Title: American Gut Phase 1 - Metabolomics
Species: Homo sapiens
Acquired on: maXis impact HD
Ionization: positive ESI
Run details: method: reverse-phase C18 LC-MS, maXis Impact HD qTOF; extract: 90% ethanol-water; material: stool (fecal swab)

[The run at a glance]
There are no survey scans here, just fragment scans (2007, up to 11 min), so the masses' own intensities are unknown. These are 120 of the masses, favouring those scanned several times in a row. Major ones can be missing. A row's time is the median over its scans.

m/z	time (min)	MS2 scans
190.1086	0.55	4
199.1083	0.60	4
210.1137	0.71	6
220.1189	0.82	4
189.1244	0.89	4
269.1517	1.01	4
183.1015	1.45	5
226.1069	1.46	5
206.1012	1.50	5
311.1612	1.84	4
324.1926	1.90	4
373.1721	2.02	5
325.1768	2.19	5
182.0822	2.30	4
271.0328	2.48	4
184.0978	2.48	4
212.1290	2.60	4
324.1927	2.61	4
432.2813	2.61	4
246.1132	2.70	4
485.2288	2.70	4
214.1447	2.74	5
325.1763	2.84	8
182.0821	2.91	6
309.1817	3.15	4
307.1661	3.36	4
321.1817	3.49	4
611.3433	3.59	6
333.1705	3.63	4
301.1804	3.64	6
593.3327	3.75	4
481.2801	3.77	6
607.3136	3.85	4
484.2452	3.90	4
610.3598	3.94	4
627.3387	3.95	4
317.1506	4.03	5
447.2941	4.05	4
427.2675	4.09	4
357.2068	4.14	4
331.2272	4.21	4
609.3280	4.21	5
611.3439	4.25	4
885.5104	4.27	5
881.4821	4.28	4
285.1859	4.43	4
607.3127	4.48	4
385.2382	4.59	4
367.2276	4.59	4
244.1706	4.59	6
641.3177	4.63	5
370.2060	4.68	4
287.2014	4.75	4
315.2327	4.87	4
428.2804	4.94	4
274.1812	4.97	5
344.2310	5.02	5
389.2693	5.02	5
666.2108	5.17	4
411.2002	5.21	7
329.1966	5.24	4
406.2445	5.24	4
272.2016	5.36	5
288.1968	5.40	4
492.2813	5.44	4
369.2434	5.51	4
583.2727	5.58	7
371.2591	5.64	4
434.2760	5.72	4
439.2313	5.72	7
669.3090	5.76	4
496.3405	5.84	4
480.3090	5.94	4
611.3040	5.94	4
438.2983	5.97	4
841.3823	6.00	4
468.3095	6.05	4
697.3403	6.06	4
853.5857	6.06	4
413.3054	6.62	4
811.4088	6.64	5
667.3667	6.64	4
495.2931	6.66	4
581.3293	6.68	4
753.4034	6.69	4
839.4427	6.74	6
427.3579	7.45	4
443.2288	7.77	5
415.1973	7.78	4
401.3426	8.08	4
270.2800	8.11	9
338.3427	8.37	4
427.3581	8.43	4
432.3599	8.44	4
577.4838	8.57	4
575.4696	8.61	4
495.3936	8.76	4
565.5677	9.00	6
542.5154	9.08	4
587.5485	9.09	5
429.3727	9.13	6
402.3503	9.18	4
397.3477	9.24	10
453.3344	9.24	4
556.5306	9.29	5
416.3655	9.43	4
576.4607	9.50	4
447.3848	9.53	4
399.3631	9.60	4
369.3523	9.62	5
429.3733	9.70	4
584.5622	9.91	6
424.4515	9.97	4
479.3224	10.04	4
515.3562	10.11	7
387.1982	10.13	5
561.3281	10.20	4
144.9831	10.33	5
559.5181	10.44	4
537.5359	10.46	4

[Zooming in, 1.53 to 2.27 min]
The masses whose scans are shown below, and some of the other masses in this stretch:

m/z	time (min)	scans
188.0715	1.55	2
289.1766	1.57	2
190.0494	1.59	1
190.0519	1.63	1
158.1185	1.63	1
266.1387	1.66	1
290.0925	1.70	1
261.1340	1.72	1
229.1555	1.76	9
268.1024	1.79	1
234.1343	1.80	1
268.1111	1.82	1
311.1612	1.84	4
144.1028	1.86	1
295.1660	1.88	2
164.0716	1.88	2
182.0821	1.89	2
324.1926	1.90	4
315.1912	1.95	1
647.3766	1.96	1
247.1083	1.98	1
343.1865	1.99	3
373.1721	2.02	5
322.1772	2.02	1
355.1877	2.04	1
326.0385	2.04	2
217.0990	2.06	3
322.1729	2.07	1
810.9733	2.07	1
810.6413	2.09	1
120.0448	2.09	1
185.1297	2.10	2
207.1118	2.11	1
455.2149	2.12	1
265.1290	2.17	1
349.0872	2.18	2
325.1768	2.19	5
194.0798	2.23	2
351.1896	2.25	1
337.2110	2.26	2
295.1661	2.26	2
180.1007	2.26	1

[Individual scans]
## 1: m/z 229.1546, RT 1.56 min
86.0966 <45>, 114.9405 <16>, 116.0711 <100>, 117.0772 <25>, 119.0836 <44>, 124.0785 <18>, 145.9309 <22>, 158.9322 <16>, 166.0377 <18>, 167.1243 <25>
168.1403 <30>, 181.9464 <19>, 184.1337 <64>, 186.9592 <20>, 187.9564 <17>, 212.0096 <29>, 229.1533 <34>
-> Likely formula C11H20N2O3 ([M+H]+, ion C11H21N2O3+).

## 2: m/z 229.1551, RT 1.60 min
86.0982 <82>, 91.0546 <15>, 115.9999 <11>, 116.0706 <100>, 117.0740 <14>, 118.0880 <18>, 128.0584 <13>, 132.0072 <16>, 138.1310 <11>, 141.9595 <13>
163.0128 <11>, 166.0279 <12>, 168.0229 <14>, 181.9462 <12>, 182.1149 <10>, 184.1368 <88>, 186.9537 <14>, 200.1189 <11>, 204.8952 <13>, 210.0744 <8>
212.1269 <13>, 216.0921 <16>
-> Likely formula C11H20N2O3 ([M+H]+, ion C11H21N2O3+). Some main peaks are unassigned, so the spectrum may be mixed.

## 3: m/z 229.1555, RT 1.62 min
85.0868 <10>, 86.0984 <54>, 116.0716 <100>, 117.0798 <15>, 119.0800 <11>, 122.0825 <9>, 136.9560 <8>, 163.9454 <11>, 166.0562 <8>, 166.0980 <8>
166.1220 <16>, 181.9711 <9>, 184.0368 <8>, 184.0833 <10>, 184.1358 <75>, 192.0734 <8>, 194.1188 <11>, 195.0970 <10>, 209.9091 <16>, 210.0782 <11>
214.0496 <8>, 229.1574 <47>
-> Likely formula C11H20N2O3 ([M+H]+, ion C11H21N2O3+).

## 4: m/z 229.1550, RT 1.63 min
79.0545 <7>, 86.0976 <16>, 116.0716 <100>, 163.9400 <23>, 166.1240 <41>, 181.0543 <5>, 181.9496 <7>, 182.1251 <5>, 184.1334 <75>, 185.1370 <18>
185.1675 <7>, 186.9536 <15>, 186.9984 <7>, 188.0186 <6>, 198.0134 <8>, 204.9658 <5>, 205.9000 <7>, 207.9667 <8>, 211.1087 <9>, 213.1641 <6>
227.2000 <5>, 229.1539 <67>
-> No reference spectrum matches. Formula candidates: C11H21N2O3+, score 0.34. Neutral losses: CH3NO to 184.1334. Small ions: 166.1240 C10H16NO+, 116.0716 C5H10NO2+, 86.0976 C5H12N+, 79.0545 C6H7+. Often a marker: 86.0976 (leucine or isoleucine immonium); isomers are possible.

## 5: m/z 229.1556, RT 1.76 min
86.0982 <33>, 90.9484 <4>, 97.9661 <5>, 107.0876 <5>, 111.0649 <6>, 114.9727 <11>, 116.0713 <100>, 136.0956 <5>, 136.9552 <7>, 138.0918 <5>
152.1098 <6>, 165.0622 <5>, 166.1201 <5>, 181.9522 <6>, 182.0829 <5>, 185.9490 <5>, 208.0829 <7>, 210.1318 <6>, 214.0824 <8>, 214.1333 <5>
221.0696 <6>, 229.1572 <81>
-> Likely formula C11H20N2O3 ([M+H]+, ion C11H21N2O3+). (p = 0.89). Class: Carboxylic acids and derivatives.
Chance of each structure for C11H20N2O3 [M+H]+:
- H-Ile-Pro-OH, CCC(C)C(N)C(=O)N1CCCC1C(=O)O (0.14)
- Leucylproline, CC(C)CC(N)C(=O)N1CCCC1C(=O)O (0.03)
- not listed (0.83)
Annotated peaks:
- 116.0713 = C5H10NO2+ (loss of C6H11NO)
- 138.0918 = C8H12NO+ (loss of C3H9NO2)
- 229.1572 = C11H21N2O3+ (precursor)

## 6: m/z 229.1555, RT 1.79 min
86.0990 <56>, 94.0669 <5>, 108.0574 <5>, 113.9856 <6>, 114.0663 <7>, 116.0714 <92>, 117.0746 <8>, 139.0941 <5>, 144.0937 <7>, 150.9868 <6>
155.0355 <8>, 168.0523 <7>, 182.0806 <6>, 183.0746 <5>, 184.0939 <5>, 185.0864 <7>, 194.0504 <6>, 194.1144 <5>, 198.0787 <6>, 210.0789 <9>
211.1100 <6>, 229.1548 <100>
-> Likely formula C11H20N2O3 ([M+H]+, ion C11H21N2O3+). (p = 0.90). Class: Carboxylic acids and derivatives.
Chance of each structure for C11H20N2O3 [M+H]+:
- H-Ile-Pro-OH, CCC(C)C(N)C(=O)N1CCCC1C(=O)O (0.19)
- Leucylproline, CC(C)CC(N)C(=O)N1CCCC1C(=O)O (0.10)
- not listed (0.71)
Annotated peaks:
- 116.0714 = C5H10NO2+ (loss of C6H11NO)
- 229.1548 = C11H21N2O3+ (precursor)

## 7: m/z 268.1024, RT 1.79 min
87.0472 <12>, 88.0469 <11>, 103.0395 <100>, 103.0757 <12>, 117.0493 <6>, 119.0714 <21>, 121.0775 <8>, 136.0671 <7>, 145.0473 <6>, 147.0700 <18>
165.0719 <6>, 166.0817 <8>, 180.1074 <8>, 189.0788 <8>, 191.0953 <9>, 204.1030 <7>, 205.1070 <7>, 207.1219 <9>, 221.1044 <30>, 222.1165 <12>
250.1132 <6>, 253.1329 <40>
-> Ion formula probably C9H18NO8+. (p = 0.68).
Annotated peaks:
- 103.0395 = C4H7O3+ (loss of C5H11NO5)
- 103.0757 = C5H11O2+ (loss of C4H7NO6)
- 119.0714 = C5H11O3+ (loss of C4H7NO5)

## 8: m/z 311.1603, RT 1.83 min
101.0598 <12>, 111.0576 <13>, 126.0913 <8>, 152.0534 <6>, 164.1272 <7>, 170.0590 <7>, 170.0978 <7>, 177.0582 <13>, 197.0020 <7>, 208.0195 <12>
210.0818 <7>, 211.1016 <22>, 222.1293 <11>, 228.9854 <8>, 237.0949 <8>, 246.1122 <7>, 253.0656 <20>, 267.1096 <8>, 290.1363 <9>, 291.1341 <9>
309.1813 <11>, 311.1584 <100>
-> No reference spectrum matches. No formula scored well. Small ions: 170.0978 C12H12N+.

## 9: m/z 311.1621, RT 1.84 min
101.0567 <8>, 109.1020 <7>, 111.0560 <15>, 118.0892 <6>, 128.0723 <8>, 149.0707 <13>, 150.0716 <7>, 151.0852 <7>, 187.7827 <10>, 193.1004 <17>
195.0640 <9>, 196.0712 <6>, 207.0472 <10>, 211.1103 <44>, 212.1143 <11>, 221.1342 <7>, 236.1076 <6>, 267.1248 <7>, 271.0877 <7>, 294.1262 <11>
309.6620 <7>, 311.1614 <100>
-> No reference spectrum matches. No formula scored well. Small ions: 111.0560 C5H7N2O+, 109.1020 C8H13+.

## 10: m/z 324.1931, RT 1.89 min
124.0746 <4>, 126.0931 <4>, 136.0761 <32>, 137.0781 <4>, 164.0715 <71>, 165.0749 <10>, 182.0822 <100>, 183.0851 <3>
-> Ion formula probably C16H26N3O4+. (p = 0.76).
Annotated peaks:
- 136.0761 = C8H10NO+ (loss of C8H16N2O3)
- 164.0715 = C9H10NO2+ (loss of C7H16N2O2)
- 182.0822 = C9H12NO3+ (loss of C7H14N2O)

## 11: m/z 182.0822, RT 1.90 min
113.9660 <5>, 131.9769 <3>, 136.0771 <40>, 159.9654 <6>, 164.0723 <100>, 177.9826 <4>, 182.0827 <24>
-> Likely formula C9H11NO3 ([M+H]+, ion C9H12NO3+). (p = 0.88).
Annotated peaks:
- 136.0771 = C8H10NO+ (loss of CH2O2)
- 164.0723 = C9H10NO2+ (loss of H2O)
- 182.0827 = C9H12NO3+ (precursor)

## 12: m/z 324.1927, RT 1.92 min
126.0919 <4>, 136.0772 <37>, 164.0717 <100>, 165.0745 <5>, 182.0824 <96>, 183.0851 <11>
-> Ion formula probably C16H26N3O4+. (p = 0.76).
Annotated peaks:
- 126.0919 = C7H12NO+ (loss of C9H14N2O3)
- 136.0772 = C8H10NO+ (loss of C8H16N2O3)
- 164.0717 = C9H10NO2+ (loss of C7H16N2O2)
- 182.0824 = C9H12NO3+ (loss of C7H14N2O)

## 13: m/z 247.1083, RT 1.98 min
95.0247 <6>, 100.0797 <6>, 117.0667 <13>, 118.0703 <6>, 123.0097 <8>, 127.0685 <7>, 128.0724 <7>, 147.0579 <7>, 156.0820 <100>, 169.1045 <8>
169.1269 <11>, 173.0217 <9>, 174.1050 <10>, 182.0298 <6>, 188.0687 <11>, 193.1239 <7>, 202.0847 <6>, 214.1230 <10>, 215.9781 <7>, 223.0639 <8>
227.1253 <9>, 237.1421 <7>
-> Ion formula C13H15N2O3+; adduct and structure open. (p = 0.99).
Annotated peaks:
- 95.0247 = C4H3N2O+ (loss of C9H12O2)
- 117.0667 = C4H9N2O2+ (loss of C9H6O)
- 156.0820 = C11H10N+ (loss of C2H5NO3)

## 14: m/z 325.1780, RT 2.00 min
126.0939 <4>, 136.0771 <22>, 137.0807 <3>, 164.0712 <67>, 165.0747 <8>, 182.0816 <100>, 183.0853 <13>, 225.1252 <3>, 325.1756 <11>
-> Ion formula probably C16H25N2O5+. A better scan would help confirm this. (p = 0.60).
Annotated peaks:
- 136.0771 = C8H10NO+ (loss of C8H15NO4)
- 164.0712 = C9H10NO2+ (loss of C7H15NO3)
- 182.0816 = C9H12NO3+ (loss of C7H13NO2)
- 325.1756 = C16H25N2O5+ (precursor)

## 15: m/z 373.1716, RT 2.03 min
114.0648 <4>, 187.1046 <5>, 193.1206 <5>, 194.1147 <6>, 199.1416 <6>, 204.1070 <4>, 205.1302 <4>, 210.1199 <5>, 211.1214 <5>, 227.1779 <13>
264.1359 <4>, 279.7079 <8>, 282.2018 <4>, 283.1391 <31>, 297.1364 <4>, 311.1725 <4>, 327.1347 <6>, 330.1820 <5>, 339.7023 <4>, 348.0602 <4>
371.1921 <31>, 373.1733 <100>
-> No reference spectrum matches. No formula scored well.

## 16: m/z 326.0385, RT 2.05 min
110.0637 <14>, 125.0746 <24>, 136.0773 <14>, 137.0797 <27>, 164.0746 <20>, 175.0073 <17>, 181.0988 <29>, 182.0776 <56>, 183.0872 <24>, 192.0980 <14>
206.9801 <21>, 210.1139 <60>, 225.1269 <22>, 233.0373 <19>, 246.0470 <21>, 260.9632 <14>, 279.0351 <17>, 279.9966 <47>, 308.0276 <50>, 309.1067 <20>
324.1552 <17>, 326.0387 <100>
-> Ion formula probably C11H12N5O3S2+. A better scan would help confirm this.

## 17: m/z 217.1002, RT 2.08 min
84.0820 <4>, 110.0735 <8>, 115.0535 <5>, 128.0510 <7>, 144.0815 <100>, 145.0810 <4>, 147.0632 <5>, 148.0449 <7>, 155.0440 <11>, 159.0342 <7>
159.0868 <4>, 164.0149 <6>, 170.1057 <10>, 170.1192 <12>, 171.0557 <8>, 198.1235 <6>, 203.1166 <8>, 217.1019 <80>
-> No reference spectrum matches. No formula scored well. Small ions: 170.1192 C9H16NO2+, 128.0510 C9H6N+.

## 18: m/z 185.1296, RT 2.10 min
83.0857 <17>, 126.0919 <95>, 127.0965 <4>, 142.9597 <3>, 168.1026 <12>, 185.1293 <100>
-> Ion formula probably C9H17N2O2+. A better scan would help confirm this. (p = 0.88).
Annotated peaks:
- 83.0857 = C6H11+ (loss of C3H6N2O2)
- 126.0919 = C7H12NO+ (loss of C2H5NO)
- 168.1026 = C9H14NO2+ (loss of NH3)
- 185.1293 = C9H17N2O2+ (precursor)

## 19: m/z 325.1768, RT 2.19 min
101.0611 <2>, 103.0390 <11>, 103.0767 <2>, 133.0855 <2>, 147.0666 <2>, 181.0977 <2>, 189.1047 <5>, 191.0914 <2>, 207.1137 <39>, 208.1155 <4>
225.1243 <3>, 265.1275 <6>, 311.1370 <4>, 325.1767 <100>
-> Likely formula C16H24N2O5 ([M+H]+, ion C16H25N2O5+). A better scan would help confirm this. (p = 0.73).
Annotated peaks:
- 101.0611 = C5H9O2+
- 103.0390 = C4H7O3+
- 103.0767 = C5H11O2+
- 147.0666 = C6H11O4+ (loss of C10H14N2O)
- 181.0977 = C9H13N2O2+ (loss of C7H12O3)
- 207.1137 = C11H15N2O2+ (loss of C5H10O3)
- 225.1243 = C11H17N2O3+ (loss of C5H8O2)
- 325.1767 = C16H25N2O5+ (precursor)

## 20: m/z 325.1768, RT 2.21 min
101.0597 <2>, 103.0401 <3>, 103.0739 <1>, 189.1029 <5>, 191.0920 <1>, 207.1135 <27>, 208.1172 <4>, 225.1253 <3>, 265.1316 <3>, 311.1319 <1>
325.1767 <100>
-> Likely formula C16H24N2O5 ([M+H]+, ion C16H25N2O5+). A better scan would help confirm this. (p = 0.73).
Annotated peaks:
- 101.0597 = C5H9O2+
- 103.0401 = C4H7O3+
- 189.1029 = C11H13N2O+ (loss of C5H12O4)
- 191.0920 = C8H15O5+ (loss of C8H10N2)
- 207.1135 = C11H15N2O2+ (loss of C5H10O3)
- 225.1253 = C11H17N2O3+ (loss of C5H8O2)
- 325.1767 = C16H25N2O5+ (precursor)

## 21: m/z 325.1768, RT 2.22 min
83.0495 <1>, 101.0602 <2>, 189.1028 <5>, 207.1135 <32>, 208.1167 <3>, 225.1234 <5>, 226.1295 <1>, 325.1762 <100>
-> Likely formula C16H24N2O5 ([M+H]+, ion C16H25N2O5+). A better scan would help confirm this. (p = 0.73).
Annotated peaks:
- 101.0602 = C5H9O2+
- 189.1028 = C11H13N2O+ (loss of C5H12O4)
- 207.1135 = C11H15N2O2+ (loss of C5H10O3)
- 325.1762 = C16H25N2O5+ (precursor)

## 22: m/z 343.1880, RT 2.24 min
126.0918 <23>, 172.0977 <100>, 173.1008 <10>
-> Ion formula C16H27N2O6+; adduct and structure open. (p = 0.99).
Annotated peaks:
- 126.0918 = C7H12NO+
- 172.0977 = C8H14NO3+ (loss of C8H13NO3)

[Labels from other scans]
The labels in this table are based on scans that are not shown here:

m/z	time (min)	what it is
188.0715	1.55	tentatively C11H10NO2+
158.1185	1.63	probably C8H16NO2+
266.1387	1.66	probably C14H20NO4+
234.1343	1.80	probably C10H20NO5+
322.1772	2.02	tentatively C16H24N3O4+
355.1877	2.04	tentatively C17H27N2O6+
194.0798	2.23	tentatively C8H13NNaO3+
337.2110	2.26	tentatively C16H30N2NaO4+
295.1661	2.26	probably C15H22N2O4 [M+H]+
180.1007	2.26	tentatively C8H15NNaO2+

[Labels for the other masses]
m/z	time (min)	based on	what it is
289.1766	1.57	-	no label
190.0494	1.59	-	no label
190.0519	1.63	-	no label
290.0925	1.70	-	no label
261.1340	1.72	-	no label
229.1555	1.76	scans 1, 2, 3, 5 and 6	probably C11H20N2O3 [M+H]+
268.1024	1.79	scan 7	tentatively C9H18NO8+
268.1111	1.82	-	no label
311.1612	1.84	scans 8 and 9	no label
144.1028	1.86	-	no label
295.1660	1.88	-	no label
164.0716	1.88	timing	probably [M+H-H2O]+ of the molecule that gives 182.0821 (C9H11NO3)
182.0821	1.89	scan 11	probably C9H11NO3 [M+H]+
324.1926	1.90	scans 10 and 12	tentatively C16H26N3O4+
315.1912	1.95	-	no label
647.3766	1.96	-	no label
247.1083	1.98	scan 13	C13H15N2O3+
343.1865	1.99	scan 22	C16H27N2O6+
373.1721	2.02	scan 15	no label
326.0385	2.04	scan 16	tentatively C11H12N5O3S2+
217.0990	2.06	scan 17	no label
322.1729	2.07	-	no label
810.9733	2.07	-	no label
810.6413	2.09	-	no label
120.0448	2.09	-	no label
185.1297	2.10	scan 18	tentatively C9H17N2O2+
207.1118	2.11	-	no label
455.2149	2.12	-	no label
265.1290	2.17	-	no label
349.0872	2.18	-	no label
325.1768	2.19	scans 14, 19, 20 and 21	probably C16H24N2O5 [M+H]+
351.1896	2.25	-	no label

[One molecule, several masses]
- At 1.89 min, 2 masses probably come from one molecule, C9H11NO3: 182.0821 [M+H]+ and 164.0716 [M+H-H2O]+.